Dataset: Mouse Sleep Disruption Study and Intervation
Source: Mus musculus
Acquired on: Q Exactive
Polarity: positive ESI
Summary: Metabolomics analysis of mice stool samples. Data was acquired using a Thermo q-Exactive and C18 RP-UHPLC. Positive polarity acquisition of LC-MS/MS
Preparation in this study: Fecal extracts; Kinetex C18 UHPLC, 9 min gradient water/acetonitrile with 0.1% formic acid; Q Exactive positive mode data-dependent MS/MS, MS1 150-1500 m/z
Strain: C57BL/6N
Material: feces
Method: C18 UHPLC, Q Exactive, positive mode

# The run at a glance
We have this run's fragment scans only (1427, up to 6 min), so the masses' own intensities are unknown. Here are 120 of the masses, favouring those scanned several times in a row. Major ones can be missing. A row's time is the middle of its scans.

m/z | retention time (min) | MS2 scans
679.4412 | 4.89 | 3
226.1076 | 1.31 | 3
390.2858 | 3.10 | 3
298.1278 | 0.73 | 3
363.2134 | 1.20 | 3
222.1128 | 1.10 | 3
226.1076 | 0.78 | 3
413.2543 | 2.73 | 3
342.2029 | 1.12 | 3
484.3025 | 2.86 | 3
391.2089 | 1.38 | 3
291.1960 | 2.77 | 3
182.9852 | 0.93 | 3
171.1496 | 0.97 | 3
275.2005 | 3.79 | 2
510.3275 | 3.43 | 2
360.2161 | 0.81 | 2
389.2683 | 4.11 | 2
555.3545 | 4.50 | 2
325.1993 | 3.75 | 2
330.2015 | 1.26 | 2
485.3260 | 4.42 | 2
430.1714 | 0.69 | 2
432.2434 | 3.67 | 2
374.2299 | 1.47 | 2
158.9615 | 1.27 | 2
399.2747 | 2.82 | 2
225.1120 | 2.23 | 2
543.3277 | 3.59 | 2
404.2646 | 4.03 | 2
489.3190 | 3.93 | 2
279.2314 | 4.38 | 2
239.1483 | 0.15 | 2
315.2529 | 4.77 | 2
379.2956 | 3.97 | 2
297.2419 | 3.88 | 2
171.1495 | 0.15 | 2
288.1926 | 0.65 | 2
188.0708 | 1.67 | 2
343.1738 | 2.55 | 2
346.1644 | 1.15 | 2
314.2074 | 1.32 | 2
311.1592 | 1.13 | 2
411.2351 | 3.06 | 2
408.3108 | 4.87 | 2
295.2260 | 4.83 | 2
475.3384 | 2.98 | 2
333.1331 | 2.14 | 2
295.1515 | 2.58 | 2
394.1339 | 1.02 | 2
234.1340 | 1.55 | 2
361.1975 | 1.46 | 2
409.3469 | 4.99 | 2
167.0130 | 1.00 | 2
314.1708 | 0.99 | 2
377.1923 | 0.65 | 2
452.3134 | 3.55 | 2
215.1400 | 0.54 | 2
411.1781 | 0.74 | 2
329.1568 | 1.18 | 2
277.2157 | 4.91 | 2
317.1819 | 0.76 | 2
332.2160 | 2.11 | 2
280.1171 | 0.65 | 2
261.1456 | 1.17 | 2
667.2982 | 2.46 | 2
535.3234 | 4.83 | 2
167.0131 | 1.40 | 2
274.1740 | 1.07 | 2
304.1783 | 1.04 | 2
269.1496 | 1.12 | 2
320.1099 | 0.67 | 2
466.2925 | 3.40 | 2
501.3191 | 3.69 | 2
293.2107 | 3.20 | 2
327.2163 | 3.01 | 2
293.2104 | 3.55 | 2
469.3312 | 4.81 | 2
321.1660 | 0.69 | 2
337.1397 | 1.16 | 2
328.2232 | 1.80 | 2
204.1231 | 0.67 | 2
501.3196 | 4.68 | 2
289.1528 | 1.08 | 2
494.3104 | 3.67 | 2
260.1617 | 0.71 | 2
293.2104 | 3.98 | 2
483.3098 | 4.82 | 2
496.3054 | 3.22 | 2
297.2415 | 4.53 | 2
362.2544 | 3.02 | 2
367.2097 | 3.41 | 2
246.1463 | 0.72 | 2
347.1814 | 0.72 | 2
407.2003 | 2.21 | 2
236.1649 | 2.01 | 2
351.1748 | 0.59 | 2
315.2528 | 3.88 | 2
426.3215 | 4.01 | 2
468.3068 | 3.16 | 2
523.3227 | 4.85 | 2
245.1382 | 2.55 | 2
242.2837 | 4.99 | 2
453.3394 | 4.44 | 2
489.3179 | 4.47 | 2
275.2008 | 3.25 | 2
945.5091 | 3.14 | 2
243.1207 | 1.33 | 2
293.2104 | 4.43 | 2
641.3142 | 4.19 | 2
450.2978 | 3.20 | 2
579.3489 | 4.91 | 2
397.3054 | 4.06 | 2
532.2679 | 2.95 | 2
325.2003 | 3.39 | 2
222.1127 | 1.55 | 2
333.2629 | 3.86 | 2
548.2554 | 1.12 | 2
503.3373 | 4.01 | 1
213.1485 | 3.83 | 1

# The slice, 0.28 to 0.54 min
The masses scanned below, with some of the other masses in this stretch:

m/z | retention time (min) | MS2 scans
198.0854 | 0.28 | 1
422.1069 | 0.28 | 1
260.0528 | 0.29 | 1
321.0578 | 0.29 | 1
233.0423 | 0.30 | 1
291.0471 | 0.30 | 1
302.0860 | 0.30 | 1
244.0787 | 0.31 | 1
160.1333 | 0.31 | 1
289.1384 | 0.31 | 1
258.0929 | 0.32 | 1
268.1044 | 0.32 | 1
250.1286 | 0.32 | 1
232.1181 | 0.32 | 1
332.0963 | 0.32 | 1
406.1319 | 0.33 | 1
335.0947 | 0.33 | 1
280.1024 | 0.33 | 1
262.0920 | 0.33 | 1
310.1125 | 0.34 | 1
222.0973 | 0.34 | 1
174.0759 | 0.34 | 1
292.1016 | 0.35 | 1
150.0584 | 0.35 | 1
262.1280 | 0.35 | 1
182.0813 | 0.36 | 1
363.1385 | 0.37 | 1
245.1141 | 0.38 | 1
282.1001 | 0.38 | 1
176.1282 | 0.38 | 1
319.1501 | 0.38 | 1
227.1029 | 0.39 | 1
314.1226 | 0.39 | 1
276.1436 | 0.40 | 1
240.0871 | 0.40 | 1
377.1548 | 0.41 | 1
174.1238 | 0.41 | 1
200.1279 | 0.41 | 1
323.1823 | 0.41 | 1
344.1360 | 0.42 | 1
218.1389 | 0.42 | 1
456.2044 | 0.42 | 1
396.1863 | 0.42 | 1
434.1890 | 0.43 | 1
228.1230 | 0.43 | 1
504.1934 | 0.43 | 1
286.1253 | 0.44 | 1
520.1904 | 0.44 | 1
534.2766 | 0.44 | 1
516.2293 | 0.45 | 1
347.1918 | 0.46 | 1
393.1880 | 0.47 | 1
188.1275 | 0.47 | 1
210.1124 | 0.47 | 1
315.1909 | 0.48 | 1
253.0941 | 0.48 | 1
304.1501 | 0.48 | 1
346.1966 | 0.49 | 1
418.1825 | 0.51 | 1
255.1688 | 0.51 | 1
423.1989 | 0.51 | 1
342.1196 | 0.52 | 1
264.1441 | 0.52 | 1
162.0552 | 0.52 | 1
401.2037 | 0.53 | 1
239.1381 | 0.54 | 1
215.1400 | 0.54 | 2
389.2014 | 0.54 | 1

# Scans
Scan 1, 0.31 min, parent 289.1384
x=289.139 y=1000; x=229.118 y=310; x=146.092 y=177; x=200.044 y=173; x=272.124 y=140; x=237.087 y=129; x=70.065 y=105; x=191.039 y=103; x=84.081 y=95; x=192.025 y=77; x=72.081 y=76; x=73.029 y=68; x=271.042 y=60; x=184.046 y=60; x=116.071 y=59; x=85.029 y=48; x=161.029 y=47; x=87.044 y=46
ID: Ion formula probably C12H21N2O6+. This scan alone may not settle the call.
Fragment ions: 289.139 = C12H21N2O6+ precursor; 237.087 = C11H13N2O4+; 229.118 = C10H17N2O4+ loss of C2H4O2; 116.071 = C5H10NO2+; 87.044 = C4H7O2+; 85.029 = C4H5O2+; 84.081 = C5H10N+; 73.029 = C3H5O2+; 72.081 = C4H10N+; 70.065 = C4H8N+

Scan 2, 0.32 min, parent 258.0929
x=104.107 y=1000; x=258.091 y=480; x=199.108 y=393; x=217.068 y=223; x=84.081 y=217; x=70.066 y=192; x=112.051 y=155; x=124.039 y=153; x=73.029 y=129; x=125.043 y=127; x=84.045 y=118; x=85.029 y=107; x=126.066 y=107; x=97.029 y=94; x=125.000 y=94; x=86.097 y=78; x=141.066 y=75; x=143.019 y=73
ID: By mass alone: 86.097 C5H12N+, 85.029 C4H5O2+, 84.081 C5H10N+, 84.045 C4H6NO+, 73.029 C3H5O2+, 70.066 C4H8N+. Commonly read as 84.081 (lysine or pipecolate immonium), 70.066 (proline immonium), though other structures fit. Formula: undetermined. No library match.

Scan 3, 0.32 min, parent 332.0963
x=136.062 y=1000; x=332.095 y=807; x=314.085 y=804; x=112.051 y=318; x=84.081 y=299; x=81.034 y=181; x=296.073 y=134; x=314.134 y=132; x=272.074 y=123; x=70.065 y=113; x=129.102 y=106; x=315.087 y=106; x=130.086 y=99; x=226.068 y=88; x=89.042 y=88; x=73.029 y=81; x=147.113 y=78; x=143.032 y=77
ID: C11H19NNaO9+; most likely C11H19NO9 as [M+Na]+. No structure assigned.

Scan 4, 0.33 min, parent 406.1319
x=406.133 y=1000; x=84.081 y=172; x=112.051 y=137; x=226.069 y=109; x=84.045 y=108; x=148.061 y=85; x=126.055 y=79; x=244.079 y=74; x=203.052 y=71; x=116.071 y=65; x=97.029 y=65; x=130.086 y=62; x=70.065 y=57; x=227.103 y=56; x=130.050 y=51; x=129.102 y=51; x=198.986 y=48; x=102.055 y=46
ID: [M+Na]+ of C14H25NO11; probably Gal.beta.1-4GlcNAc, CC(=O)NC1C(O)OC(CO)C(OC2OC(CO)C(O)C(O)C2O)C1O or a near isomer. Class: Organooxygen compounds.
Fragment ions: 406.133 = C14H25NNaO11+ precursor; 244.079 = C8H15NNaO6+; 226.069 = C8H13NNaO5+; 203.052 = C6H12NaO6+; 198.986 = C5H4NaO7+; 148.061 = C5H10NO4+; 130.086 = C6H12NO2+; 130.050 = C5H8NO3+; 126.055 = C6H8NO2+; 116.071 = C5H10NO2+; 102.055 = C4H8NO2+; 97.029 = C5H5O2+; 84.081 = C5H10N+; 84.045 = C4H6NO+; 70.065 = C4H8N+

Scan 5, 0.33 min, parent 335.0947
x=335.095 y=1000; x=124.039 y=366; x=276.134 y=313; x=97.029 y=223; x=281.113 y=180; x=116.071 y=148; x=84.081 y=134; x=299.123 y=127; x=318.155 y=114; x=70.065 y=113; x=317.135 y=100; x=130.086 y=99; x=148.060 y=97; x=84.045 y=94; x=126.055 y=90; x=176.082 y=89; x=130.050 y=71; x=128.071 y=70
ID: By mass alone: 130.050 C5H8NO3+, 124.039 C6H6NO2+, 116.071 C5H10NO2+, 97.029 C5H5O2+, 84.081 C5H10N+, 84.045 C4H6NO+, 70.065 C4H8N+. Commonly read as 84.081 (lysine or pipecolate immonium), 84.045 (glutamate or glutamine fragment), 70.065 (proline immonium), though other structures fit. Formula: undetermined. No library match.

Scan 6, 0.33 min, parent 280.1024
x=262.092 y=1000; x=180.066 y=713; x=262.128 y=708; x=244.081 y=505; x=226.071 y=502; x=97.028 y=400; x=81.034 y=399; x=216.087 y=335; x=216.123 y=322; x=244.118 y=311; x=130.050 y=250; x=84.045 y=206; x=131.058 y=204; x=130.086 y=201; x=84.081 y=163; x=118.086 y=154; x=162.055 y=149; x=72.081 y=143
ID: C10H18NO8+; most likely C10H17NO8 as [M+H]+. No structure assigned. This scan alone may not settle the call.
Possible structures for C10H17NO8 [M+H]+ (probability): 0.06 O=C(O)CCC(NCC1(O)OCC(O)C1O)C(=O)O (in silico); 0.03 O=C(O)CCC(NCC(=O)C(O)C(O)CO)C(=O)O (in silico); 0.03 NC(CCC(=O)O)C(=O)OCC1OC(O)C(O)C1O; 0.88 not listed
Fragment ions: 262.092 = C10H16NO7+ loss of H2O; 244.081 = C10H14NO6+ loss of 2 H2O; 226.071 = C10H12NO5+ loss of 3 H2O; 216.087 = C9H14NO5+ loss of CH2O2 + H2O; 180.066 = C9H10NO3+; 162.055 = C9H8NO2+; 130.086 = C6H12NO2+; 130.050 = C5H8NO3+; 118.086 = C5H12NO2+; 97.028 = C5H5O2+; 84.081 = C5H10N+; 84.045 = C4H6NO+; 81.034 = C5H5O+; 72.081 = C4H10N+

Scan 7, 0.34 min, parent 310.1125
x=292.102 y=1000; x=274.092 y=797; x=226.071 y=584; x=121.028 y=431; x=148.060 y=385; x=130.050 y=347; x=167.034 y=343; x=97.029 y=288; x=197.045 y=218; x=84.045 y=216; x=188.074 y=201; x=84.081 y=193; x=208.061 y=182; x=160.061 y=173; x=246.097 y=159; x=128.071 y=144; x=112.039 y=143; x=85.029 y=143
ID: [M+H]+ of C11H19NO9; best candidate, uncertain: N-acetylneuraminate, CC(=O)NC1C(O)CC(O)(C(=O)O)OC1C(O)C(O)CO. Class: Organooxygen compounds.
Possible structures for C11H19NO9 [M+H]+ (probability): 0.60 N-acetylneuraminate, CC(=O)NC1C(O)CC(O)(C(=O)O)OC1C(O)C(O)CO; 0.08 Aceneuramic acid, CC(=O)NC(C(O)CC(=O)C(=O)O)C(O)C(O)C(O)CO; 0.04 CC(=O)NC(C(O)C(O)CO)C1OC(O)(C(=O)O)CC1O; 0.03 CC(=O)NC1C(O)CC2(OC1C(O)C(O)CO)OC2(O)O; 0.25 not listed
Fragment ions: 292.102 = C11H18NO8+ loss of H2O; 274.092 = C11H16NO7+ loss of 2 H2O; 246.097 = C10H16NO6+ loss of CH2O2 + H2O; 226.071 = C10H12NO5+; 208.061 = C10H10NO4+; 197.045 = C9H9O5+; 167.034 = C8H7O4+; 160.061 = C6H10NO4+; 148.060 = C5H10NO4+; 130.050 = C5H8NO3+; 128.071 = C6H10NO2+; 121.028 = C7H5O2+; 112.039 = C5H6NO2+; 97.029 = C5H5O2+; 85.029 = C4H5O2+; 84.081 = C5H10N+; 84.045 = C4H6NO+

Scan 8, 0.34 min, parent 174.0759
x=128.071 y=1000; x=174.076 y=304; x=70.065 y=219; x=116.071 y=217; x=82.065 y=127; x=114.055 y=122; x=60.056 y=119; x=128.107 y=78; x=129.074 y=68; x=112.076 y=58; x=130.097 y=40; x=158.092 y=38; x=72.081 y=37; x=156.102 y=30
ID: C7H12NO4+; most likely C7H11NO4 as [M+H]+. No structure assigned. Class: Carboxylic acids and derivatives.
Possible structures for C7H11NO4 [M+H]+ (probability): 0.14 2,6-Piperidinedicarboxylic acid, O=C(O)C1CCCC(C(=O)O)N1; 0.86 not listed
Fragment ions: 174.076 = C7H12NO4+ precursor; 128.071 = C6H10NO2+ loss of CH2O2; 116.071 = C5H10NO2+ loss of C2H2O2; 114.055 = C5H8NO2+ loss of C2H4O2; 112.076 = C6H10NO+ loss of CH2O3; 82.065 = C5H8N+ loss of C2H4O4; 70.065 = C4H8N+

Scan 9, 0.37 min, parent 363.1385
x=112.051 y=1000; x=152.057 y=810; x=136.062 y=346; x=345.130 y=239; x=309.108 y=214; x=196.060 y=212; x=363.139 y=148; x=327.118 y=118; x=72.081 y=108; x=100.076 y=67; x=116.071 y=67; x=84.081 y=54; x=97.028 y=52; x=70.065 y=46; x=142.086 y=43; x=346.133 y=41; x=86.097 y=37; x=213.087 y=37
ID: Mass differences fit 2 H2O to 327.118, 3 H2O to 309.108. By mass alone: 136.062 C5H6N5+, 116.071 C5H10NO2+, 112.051 C4H6N3O+, 100.076 C5H10NO+, 97.028 C5H5O2+, 84.081 C5H10N+, 72.081 C4H10N+. Commonly read as 136.062 (protonated adenine), though other structures fit. Ranked ion formulas (unconfirmed): C13H20N6NaO5+ 0.15. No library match.

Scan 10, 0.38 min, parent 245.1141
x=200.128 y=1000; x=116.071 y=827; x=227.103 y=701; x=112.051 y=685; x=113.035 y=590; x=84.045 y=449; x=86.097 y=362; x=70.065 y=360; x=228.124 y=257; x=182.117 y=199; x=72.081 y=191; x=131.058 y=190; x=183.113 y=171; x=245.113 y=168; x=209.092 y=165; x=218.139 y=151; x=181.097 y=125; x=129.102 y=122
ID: Ion formula C10H17N2O5+; adduct and structure open. Class: Carboxylic acids and derivatives.
Fragment ions: 245.113 = C10H17N2O5+ precursor; 227.103 = C10H15N2O4+ loss of H2O; 209.092 = C10H13N2O3+ loss of 2 H2O; 183.113 = C9H15N2O2+ loss of CH2O3; 181.097 = C9H13N2O2+ loss of CH2O2 + H2O; 129.102 = C6H13N2O+; 116.071 = C5H10NO2+; 113.035 = C4H5N2O2+; 86.097 = C5H12N+; 84.045 = C4H6NO+; 72.081 = C4H10N+; 70.065 = C4H8N+

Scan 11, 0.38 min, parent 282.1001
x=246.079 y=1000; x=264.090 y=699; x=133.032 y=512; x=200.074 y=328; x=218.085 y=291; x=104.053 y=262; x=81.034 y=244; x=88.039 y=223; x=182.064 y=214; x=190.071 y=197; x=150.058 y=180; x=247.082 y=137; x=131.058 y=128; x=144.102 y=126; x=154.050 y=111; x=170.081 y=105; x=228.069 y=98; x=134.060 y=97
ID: C10H20NO6S+; most likely C10H19NO6S as [M+H]+. No structure assigned.
Possible structures for C10H19NO6S [M+H]+ (probability): 0.12 CSCCC(NCC(=O)C(O)C(O)CO)C(=O)O; 0.88 not listed
Fragment ions: 264.090 = C10H18NO5S+ loss of H2O; 246.079 = C10H16NO4S+ loss of 2 H2O; 228.069 = C10H14NO3S+ loss of 3 H2O; 218.085 = C9H16NO3S+ loss of CH2O2 + H2O; 200.074 = C9H14NO2S+; 190.071 = C7H12NO5+ loss of C3H8OS; 182.064 = C9H12NOS+; 170.081 = C8H12NO3+; 154.050 = C7H8NO3+; 150.058 = C5H12NO2S+; 144.102 = C7H14NO2+; 134.060 = C8H8NO+; 133.032 = C5H9O2S+; 104.053 = C4H10NS+; 88.039 = C3H6NO2+; 81.034 = C5H5O+

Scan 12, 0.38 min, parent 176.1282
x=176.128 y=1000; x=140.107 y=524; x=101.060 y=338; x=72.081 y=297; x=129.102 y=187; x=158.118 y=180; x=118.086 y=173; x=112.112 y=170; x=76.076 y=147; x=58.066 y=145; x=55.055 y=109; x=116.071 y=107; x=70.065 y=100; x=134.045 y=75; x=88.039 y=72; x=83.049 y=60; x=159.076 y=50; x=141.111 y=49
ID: C8H18NO3+; most likely C8H17NO3 as [M+H]+. No structure assigned.
Possible structures for C8H17NO3 [M+H]+ (probability): 0.33 5-(2-hydroxypropylamino)pentanoic acid, CC(O)CNCCCCC(=O)O; 0.06 5-(1-hydroxypropan-2-ylamino)pentanoic acid, CC(CO)NCCCCC(=O)O; 0.61 not listed
Fragment ions: 176.128 = C8H18NO3+ precursor; 158.118 = C8H16NO2+ loss of H2O; 140.107 = C8H14NO+ loss of 2 H2O; 118.086 = C5H12NO2+ loss of C3H6O; 116.071 = C5H10NO2+ loss of C3H8O; 112.112 = C7H14N+ loss of CH2O2 + H2O; 101.060 = C5H9O2+ loss of C3H9NO; 88.039 = C3H6NO2+ loss of C5H12O; 83.049 = C5H7O+; 76.076 = C3H10NO+; 72.081 = C4H10N+; 70.065 = C4H8N+; 58.066 = C3H8N+; 55.055 = C4H7+

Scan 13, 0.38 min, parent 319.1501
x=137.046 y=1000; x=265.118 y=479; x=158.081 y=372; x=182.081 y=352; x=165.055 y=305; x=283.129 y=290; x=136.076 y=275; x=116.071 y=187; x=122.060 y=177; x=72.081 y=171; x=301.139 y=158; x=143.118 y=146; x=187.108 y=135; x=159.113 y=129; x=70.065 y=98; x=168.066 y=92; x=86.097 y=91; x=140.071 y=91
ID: C13H23N2O7+; most likely C13H22N2O7 as [M+H]+. No structure assigned. This scan alone may not settle the call.
Fragment ions: 301.139 = C13H21N2O6+ loss of H2O; 283.129 = C13H19N2O5+ loss of 2 H2O; 265.118 = C13H17N2O4+ loss of 3 H2O; 187.108 = C8H15N2O3+; 182.081 = C9H12NO3+; 168.066 = C8H10NO3+; 165.055 = C9H9O3+; 159.113 = C7H15N2O2+; 158.081 = C7H12NO3+; 143.118 = C7H15N2O+; 140.071 = C7H10NO2+; 136.076 = C8H10NO+; 122.060 = C7H8NO+; 116.071 = C5H10NO2+; 86.097 = C5H12N+; 72.081 = C4H10N+; 70.065 = C4H8N+

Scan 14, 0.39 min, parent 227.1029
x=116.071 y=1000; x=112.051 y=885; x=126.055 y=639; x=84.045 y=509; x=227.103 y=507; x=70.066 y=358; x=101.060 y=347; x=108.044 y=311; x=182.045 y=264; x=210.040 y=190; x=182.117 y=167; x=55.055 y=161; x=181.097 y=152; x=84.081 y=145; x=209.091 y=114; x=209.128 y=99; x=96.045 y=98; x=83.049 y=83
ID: C10H15N2O4+; most likely C10H14N2O4 as [M+H]+. No structure assigned. Class: Carboxylic acids and derivatives.
Fragment ions: 227.103 = C10H15N2O4+ precursor; 209.091 = C10H13N2O3+ loss of H2O; 182.045 = C8H8NO4+ loss of C2H7N; 181.097 = C9H13N2O2+ loss of CH2O2; 126.055 = C6H8NO2+; 116.071 = C5H10NO2+; 108.044 = C6H6NO+; 101.060 = C5H9O2+; 96.045 = C5H6NO+; 84.081 = C5H10N+; 84.045 = C4H6NO+; 83.049 = C5H7O+; 70.066 = C4H8N+; 55.055 = C4H7+

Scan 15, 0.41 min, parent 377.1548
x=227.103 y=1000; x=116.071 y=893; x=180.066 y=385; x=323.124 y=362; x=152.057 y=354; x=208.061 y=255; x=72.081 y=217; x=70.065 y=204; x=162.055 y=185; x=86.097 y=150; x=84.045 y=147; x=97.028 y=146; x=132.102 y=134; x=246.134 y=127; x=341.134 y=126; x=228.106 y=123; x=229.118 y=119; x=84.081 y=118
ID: Mass differences fit 2 H2O to 341.134, 3 H2O to 323.124. By mass alone: 132.102 C6H14NO2+, 116.071 C5H10NO2+, 97.028 C5H5O2+, 86.097 C5H12N+, 84.081 C5H10N+, 84.045 C4H6NO+, 72.081 C4H10N+, 70.065 C4H8N+. Commonly read as 86.097 (leucine or isoleucine immonium), 70.065 (proline immonium), though other structures fit. Formula: undetermined. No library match.

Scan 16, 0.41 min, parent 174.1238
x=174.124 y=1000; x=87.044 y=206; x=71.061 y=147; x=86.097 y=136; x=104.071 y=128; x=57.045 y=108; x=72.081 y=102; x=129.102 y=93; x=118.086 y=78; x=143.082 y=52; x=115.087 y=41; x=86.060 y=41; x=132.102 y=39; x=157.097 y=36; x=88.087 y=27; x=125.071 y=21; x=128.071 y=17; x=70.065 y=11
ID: C7H16N3O2+; most likely C7H15N3O2 as [M+H]+. No structure assigned.
Possible structures for C7H15N3O2 [M+H]+ (probability): 0.05 CN=C(N)NC(C(=O)O)C(C)C (in silico); 0.04 CN=C(NC)NCCCC(=O)O (in silico); 0.04 NIO, CC(=N)NCCCC(N)C(=O)O; 0.87 not listed
Fragment ions: 174.124 = C7H16N3O2+ precursor; 157.097 = C7H13N2O2+ loss of NH3; 143.082 = C6H11N2O2+ loss of CH5N; 132.102 = C6H14NO2+ loss of CH2N2; 129.102 = C6H13N2O+ loss of CH3NO; 128.071 = C6H10NO2+ loss of CH6N2; 125.071 = C6H9N2O+; 118.086 = C5H12NO2+ loss of C2H4N2; 115.087 = C5H11N2O+ loss of C2H5NO; 104.071 = C4H10NO2+ loss of C3H6N2; 88.087 = C3H10N3+ loss of C4H6O2; 87.044 = C4H7O2+ loss of C3H9N3; 86.097 = C5H12N+ loss of C2H4N2O2; 86.060 = C4H8NO+ loss of C3H8N2O; 72.081 = C4H10N+; 71.061 = C3H7N2+; 70.065 = C4H8N+; 57.045 = C2H5N2+

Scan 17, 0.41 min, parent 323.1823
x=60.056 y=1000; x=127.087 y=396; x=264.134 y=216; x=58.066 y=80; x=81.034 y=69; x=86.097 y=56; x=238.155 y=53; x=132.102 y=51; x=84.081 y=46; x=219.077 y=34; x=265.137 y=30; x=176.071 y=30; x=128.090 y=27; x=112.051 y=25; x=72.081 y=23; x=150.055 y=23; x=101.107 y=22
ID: Ion formula probably C14H23N6O3+.
Fragment ions: 264.134 = C13H18N3O3+ loss of CH5N3; 238.155 = C12H20N3O2+ loss of C2H3N3O; 132.102 = C6H14NO2+; 127.087 = C6H11N2O+; 86.097 = C5H12N+; 84.081 = C5H10N+; 81.034 = C5H5O+; 58.066 = C3H8N+

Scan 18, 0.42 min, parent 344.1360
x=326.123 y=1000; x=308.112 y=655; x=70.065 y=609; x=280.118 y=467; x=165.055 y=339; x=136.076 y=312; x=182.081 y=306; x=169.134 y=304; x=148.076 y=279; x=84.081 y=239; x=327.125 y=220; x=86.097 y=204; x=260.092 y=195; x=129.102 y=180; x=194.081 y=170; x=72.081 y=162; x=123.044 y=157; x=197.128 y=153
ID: [M+H]+ of C15H21NO8; probably N-Fructosyl tyrosine, O=C(O)C(Cc1ccc(O)cc1)NCC1(O)OC(CO)C(O)C1O or a near isomer. Class: Carboxylic acids and derivatives.
Possible structures for C15H21NO8 [M+H]+ (probability): 0.27 N-Fructosyl tyrosine, O=C(O)C(Cc1ccc(O)cc1)NCC1(O)OC(CO)C(O)C1O; 0.15 N-(1-deoxy-fructopyranos-1-yl)-tyrosine betaine, O=C(O)C(Cc1ccc(O)cc1)NCC1(O)OCC(O)C(O)C1O; 0.03 O=C(O)C(Cc1ccc(O)cc1)NCC(=O)C(O)C(O)C(O)CO; 0.55 not listed
Fragment ions: 326.123 = C15H20NO7+ loss of H2O; 308.112 = C15H18NO6+ loss of 2 H2O; 280.118 = C14H18NO5+ loss of CH2O2 + H2O; 260.092 = C14H14NO4+; 194.081 = C10H12NO3+; 182.081 = C9H12NO3+; 165.055 = C9H9O3+; 148.076 = C9H10NO+; 136.076 = C8H10NO+; 123.044 = C7H7O2+; 86.097 = C5H12N+; 84.081 = C5H10N+; 72.081 = C4H10N+; 70.065 = C4H8N+

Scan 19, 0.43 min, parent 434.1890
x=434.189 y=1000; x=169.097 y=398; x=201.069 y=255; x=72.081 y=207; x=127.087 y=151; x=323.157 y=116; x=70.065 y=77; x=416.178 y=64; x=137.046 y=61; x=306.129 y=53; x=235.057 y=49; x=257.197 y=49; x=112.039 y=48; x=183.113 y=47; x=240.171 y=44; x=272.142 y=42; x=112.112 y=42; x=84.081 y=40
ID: C17H32N5O4S2+; most likely C17H31N5O4S2 as [M+H]+. No structure assigned.
Fragment ions: 434.189 = C17H32N5O4S2+ precursor; 416.178 = C17H30N5O3S2+ loss of H2O; 323.157 = C12H27N4O2S2+; 306.129 = C12H24N3O2S2+; 272.142 = C12H22N3O2S+; 257.197 = C12H25N4O2+; 240.171 = C12H22N3O2+; 183.113 = C9H15N2O2+; 169.097 = C8H13N2O2+; 127.087 = C6H11N2O+; 112.112 = C7H14N+; 112.039 = C5H6NO2+; 84.081 = C5H10N+; 72.081 = C4H10N+; 70.065 = C4H8N+

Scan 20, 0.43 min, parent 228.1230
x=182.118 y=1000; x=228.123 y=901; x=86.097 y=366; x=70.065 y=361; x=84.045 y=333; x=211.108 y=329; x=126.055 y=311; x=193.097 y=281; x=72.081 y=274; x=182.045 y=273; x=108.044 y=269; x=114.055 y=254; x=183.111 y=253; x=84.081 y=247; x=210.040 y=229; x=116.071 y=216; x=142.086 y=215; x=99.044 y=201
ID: C11H18NO4+; most likely C11H17NO4 as [M+H]+. No structure assigned. Class: Carboxylic acids and derivatives.
Fragment ions: 228.123 = C11H18NO4+ precursor; 182.118 = C10H16NO2+ loss of CH2O2; 142.086 = C7H12NO2+ loss of C4H6O2; 126.055 = C6H8NO2+; 116.071 = C5H10NO2+; 114.055 = C5H8NO2+; 108.044 = C6H6NO+; 99.044 = C5H7O2+; 86.097 = C5H12N+; 84.081 = C5H10N+; 84.045 = C4H6NO+; 72.081 = C4H10N+; 70.065 = C4H8N+

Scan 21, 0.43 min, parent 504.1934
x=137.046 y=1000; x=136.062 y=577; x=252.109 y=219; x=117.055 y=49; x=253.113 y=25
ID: Ion formula probably C18H34NO15+. This scan alone may not settle the call.

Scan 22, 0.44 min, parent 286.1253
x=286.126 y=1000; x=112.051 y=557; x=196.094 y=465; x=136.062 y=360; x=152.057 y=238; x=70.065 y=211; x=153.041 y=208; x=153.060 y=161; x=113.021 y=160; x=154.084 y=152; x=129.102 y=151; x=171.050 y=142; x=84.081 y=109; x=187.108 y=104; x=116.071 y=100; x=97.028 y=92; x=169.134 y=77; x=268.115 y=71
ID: Ion formula probably C11H21NNaO6+. Another ion of the same compound would help confirm this.
Fragment ions: 286.126 = C11H21NNaO6+ precursor; 268.115 = C11H19NNaO5+ loss of H2O; 196.094 = C8H15NNaO3+ loss of C3H6O3; 154.084 = C6H13NNaO2+; 116.071 = C5H10NO2+; 113.021 = C3H6NaO3+; 97.028 = C5H5O2+; 84.081 = C5H10N+; 70.065 = C4H8N+

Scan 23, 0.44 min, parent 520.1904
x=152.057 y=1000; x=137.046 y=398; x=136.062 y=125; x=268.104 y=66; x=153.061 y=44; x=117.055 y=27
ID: By mass alone: 137.046 C5H5N4O+, 136.062 C5H6N5+. Ranked ion formulas (unconfirmed): C19H30N5O12+ 0.08. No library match.

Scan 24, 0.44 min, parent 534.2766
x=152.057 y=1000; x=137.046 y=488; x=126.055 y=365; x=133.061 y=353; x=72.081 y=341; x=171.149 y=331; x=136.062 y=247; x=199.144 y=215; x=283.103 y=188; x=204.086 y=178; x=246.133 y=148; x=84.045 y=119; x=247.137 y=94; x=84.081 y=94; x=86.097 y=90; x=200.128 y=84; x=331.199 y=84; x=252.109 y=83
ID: Ion formula probably C22H40N5O10+.
Fragment ions: 331.199 = C14H27N4O5+; 252.109 = C10H14N5O3+; 246.133 = C11H20NO5+; 204.086 = C8H14NO5+; 200.128 = C10H18NO3+; 199.144 = C10H19N2O2+; 171.149 = C9H19N2O+; 152.057 = C5H6N5O+; 137.046 = C5H5N4O+; 136.062 = C5H6N5+; 133.061 = C4H9N2O3+; 126.055 = C6H8NO2+; 86.097 = C5H12N+; 84.081 = C5H10N+; 84.045 = C4H6NO+; 72.081 = C4H10N+

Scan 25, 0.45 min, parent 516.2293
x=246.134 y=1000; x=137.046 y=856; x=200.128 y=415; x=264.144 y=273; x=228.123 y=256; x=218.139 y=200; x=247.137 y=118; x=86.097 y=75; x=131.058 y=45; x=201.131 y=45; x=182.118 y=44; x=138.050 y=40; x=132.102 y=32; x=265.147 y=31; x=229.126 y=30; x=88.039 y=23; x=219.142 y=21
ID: Ion formula probably C21H34N5O10+. Another ion of the same compound would help confirm this.
Fragment ions: 264.144 = C11H22NO6+; 246.134 = C11H20NO5+; 228.123 = C11H18NO4+; 218.139 = C10H20NO4+; 200.128 = C10H18NO3+; 182.118 = C10H16NO2+; 137.046 = C5H5N4O+; 86.097 = C5H12N+

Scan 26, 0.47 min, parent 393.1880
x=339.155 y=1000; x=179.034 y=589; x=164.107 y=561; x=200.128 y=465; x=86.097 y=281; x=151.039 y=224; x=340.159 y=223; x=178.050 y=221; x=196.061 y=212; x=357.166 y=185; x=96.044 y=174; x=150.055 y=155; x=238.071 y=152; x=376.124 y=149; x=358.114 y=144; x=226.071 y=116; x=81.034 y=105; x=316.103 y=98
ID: Ion formula probably C16H29N2O9+.
Possible structures for C16H28N2O9 [M+H]+ (probability): 0.19 CCCCC(=O)NCC(O)C(O)C1OC(O)(C(=O)O)CC(O)C1NC(C)=O; 0.05 CCC(C)C(=O)NCC(O)C(O)C1OC(O)(C(=O)O)CC(O)C1NC(C)=O; 0.76 not listed
Fragment ions: 357.166 = C16H25N2O7+ loss of 2 H2O; 339.155 = C16H23N2O6+ loss of 3 H2O; 316.103 = C13H18NO8+; 200.128 = C10H18NO3+; 196.061 = C9H10NO4+; 179.034 = C9H7O4+; 178.050 = C9H8NO3+; 164.107 = C10H14NO+; 151.039 = C8H7O3+; 150.055 = C8H8NO2+; 96.044 = C5H6NO+; 86.097 = C5H12N+; 81.034 = C5H5O+

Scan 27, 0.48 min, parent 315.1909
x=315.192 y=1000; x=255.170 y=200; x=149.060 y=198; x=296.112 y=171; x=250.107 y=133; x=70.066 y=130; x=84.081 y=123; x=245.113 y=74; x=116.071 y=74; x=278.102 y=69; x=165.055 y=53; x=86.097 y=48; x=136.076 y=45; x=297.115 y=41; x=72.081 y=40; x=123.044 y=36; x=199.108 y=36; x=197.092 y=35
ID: Ion formula probably C15H27N2O5+. Another ion of the same compound would help confirm this.
Fragment ions: 315.192 = C15H27N2O5+ precursor; 255.170 = C13H23N2O3+ loss of C2H4O2; 245.113 = C10H17N2O5+ loss of C5H10; 199.108 = C9H15N2O3+; 197.092 = C9H13N2O3+; 165.055 = C9H9O3+; 149.060 = C9H9O2+; 136.076 = C8H10NO+; 123.044 = C7H7O2+; 116.071 = C5H10NO2+; 86.097 = C5H12N+; 84.081 = C5H10N+; 72.081 = C4H10N+; 70.066 = C4H8N+

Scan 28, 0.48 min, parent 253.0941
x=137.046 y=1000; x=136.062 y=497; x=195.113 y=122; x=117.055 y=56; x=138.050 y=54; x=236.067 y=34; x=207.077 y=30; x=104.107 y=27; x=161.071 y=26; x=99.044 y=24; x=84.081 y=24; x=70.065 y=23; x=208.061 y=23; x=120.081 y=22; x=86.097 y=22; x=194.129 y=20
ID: [M+H]+ of C10H12N4O4; best candidate, uncertain: Deoxyinosine, O=c1[nH]cnc2c1ncn2C1CC(O)C(CO)O1.
Possible structures for C10H12N4O4 [M+H]+ (probability): 0.59 Deoxyinosine, O=c1[nH]cnc2c1ncn2C1CC(O)C(CO)O1; 0.41 not listed
Fragment ions: 137.046 = C5H5N4O+; 117.055 = C5H9O3+

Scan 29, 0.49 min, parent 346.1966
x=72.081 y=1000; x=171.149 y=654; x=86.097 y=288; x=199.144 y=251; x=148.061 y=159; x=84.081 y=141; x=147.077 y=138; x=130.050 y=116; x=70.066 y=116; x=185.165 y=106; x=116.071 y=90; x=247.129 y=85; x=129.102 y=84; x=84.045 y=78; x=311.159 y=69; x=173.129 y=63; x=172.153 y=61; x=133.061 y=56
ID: [M+H]+ of C15H27N3O6; a weak lead is Val-Val-Glu, CC(C)C(N)C(=O)NC(C(=O)NC(CCC(=O)O)C(=O)O)C(C)C or something close to it. Class: Polypeptides.
Fragment ions: 311.159 = C15H23N2O5+ loss of H2O + NH3; 247.129 = C10H19N2O5+ loss of C5H9NO; 199.144 = C10H19N2O2+; 185.165 = C10H21N2O+; 173.129 = C8H17N2O2+; 171.149 = C9H19N2O+; 148.061 = C5H10NO4+; 147.077 = C5H11N2O3+; 133.061 = C4H9N2O3+; 130.050 = C5H8NO3+; 129.102 = C6H13N2O+; 116.071 = C5H10NO2+; 86.097 = C5H12N+; 84.081 = C5H10N+; 84.045 = C4H6NO+; 72.081 = C4H10N+; 70.066 = C4H8N+

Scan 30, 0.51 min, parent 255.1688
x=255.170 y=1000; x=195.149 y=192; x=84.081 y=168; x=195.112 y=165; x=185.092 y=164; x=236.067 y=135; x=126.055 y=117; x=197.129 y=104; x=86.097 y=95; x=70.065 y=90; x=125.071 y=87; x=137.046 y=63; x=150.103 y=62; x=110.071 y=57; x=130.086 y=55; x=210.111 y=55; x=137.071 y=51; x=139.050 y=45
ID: Mass differences fit C2H7N to 210.111. By mass alone: 139.050 C6H7N2O2+, 130.086 C6H12NO2+, 125.071 C6H9N2O+, 86.097 C5H12N+, 84.081 C5H10N+, 70.065 C4H8N+. Commonly read as 86.097 (leucine or isoleucine immonium), 84.081 (lysine or pipecolate immonium), 70.065 (proline immonium), though other structures fit. Formula: undetermined. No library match.

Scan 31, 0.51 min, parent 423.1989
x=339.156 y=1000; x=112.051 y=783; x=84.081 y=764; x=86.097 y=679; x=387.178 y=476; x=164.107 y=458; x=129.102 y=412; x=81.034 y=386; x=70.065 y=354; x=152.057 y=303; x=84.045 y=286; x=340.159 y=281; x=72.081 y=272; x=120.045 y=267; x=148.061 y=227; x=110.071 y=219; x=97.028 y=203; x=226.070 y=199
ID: [M+H]+ of C17H30N2O10; a weak lead is N-Fructosyl isoleucylglutamate, CCC(C)C(NCC1(O)OCC(O)C(O)C1O)C(=O)NC(CCC(=O)O)C(=O)O or something close to it. Class: Carboxylic acids and derivatives.
Possible structures for C17H30N2O10 [M+H]+ (probability): 0.20 N-Fructosyl isoleucylglutamate, CCC(C)C(NCC1(O)OCC(O)C(O)C1O)C(=O)NC(CCC(=O)O)C(=O)O; 0.06 CC(C)CC(NCC(=O)C(O)C(O)C(O)CO)C(=O)NC(CCC(=O)O)C(=O)O (in silico); 0.74 not listed
Fragment ions: 387.178 = C17H27N2O8+ loss of 2 H2O; 339.156 = C16H23N2O6+; 226.070 = C10H12NO5+; 164.107 = C10H14NO+; 148.061 = C5H10NO4+; 129.102 = C6H13N2O+; 120.045 = C7H6NO+; 97.028 = C5H5O2+; 86.097 = C5H12N+; 84.081 = C5H10N+; 84.045 = C4H6NO+; 81.034 = C5H5O+; 72.081 = C4H10N+; 70.065 = C4H8N+

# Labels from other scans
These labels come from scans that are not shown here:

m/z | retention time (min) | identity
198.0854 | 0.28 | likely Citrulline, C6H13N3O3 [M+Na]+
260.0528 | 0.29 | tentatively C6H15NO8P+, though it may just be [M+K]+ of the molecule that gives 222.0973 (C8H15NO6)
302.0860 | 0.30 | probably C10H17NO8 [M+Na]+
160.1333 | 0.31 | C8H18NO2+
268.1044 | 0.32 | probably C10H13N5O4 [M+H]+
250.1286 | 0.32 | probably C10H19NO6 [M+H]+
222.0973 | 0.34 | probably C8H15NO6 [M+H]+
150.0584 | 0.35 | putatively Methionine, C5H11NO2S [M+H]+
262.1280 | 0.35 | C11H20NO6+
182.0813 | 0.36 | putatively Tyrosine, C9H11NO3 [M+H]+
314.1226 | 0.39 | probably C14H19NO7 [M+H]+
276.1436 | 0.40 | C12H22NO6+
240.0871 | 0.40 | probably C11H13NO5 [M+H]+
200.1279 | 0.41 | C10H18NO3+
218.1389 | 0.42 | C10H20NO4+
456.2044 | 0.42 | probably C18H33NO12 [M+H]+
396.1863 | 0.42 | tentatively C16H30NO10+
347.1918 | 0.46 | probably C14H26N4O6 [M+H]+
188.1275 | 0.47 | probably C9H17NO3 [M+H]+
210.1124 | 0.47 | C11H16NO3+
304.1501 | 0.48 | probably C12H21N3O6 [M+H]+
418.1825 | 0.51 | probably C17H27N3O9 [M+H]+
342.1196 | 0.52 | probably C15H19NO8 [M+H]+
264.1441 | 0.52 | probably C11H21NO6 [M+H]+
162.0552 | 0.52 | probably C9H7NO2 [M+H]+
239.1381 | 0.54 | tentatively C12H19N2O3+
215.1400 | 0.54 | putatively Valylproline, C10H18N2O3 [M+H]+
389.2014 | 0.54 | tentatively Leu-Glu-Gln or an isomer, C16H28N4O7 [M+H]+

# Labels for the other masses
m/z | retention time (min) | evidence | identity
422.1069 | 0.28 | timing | probably [M+K]+ of the molecule that gives 406.1319 (likely Gal.beta.1-4GlcNAc or an isomer)
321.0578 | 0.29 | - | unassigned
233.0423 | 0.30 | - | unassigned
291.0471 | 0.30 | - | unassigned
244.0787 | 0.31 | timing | probably [M+Na]+ of the molecule that gives 222.0973 (C8H15NO6)
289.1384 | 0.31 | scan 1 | tentatively C12H21N2O6+
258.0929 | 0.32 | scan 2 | unassigned
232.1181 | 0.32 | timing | probably [M+H-H2O]+ of the molecule that gives 250.1286 (C10H19NO6)
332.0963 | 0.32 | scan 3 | probably C11H19NO9 [M+Na]+
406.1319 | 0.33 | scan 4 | likely Gal.beta.1-4GlcNAc or an isomer, C14H25NO11 [M+Na]+
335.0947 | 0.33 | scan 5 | unassigned
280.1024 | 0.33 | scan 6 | probably C10H17NO8 [M+H]+
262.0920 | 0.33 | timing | probably [M+H-H2O]+ of the molecule that gives 280.1024 (C10H17NO8)
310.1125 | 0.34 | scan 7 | tentatively N-acetylneuraminate, C11H19NO9 [M+H]+
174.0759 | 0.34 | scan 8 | probably C7H11NO4 [M+H]+
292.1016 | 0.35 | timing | probably [M+H-H2O]+ of the molecule that gives 310.1125 (tentatively N-acetylneuraminate)
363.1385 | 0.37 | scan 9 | unassigned
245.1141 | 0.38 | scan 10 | C10H17N2O5+
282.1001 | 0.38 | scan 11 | probably C10H19NO6S [M+H]+
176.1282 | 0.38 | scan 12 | probably C8H17NO3 [M+H]+
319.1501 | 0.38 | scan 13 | probably C13H22N2O7 [M+H]+
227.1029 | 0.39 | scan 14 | probably C10H14N2O4 [M+H]+
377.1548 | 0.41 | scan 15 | unassigned
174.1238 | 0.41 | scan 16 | probably C7H15N3O2 [M+H]+
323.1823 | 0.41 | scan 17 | tentatively C14H23N6O3+
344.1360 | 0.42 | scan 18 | likely N-Fructosyl tyrosine or an isomer, C15H21NO8 [M+H]+
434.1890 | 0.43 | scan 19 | probably C17H31N5O4S2 [M+H]+
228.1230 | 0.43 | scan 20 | probably C11H17NO4 [M+H]+
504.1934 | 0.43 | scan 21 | tentatively C18H34NO15+
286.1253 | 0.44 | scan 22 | tentatively C11H21NNaO6+
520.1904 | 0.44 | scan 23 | unassigned
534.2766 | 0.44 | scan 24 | tentatively C22H40N5O10+
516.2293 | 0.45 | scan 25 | tentatively C21H34N5O10+
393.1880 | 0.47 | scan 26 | tentatively C16H29N2O9+
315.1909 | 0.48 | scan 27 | tentatively C15H27N2O5+
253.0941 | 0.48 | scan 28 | tentatively Deoxyinosine, C10H12N4O4 [M+H]+
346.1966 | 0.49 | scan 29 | tentatively Val-Val-Glu or an isomer, C15H27N3O6 [M+H]+
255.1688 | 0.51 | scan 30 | unassigned
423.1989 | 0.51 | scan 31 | tentatively N-Fructosyl isoleucylglutamate or an isomer, C17H30N2O10 [M+H]+
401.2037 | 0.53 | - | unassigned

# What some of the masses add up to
- At 0.32 min, 2 masses probably come from one molecule, C10H19NO6: 250.1286 [M+H]+ and 232.1181 [M+H-H2O]+.
- At 0.33 min, 2 masses probably come from one molecule, likely Gal.beta.1-4GlcNAc or an isomer (C14H25NO11): 406.1319 [M+Na]+ and 422.1069 [M+K]+.
- At 0.33 min, 2 masses probably come from one molecule, C10H17NO8: 280.1024 [M+H]+ and 262.0920 [M+H-H2O]+.
- At 0.34 min, 2 masses probably come from one molecule, tentatively N-acetylneuraminate (C11H19NO9): 310.1125 [M+H]+ and 292.1016 [M+H-H2O]+.
- At 0.34 min, 2 masses probably come from one molecule, C8H15NO6: 222.0973 [M+H]+ and 244.0787 [M+Na]+.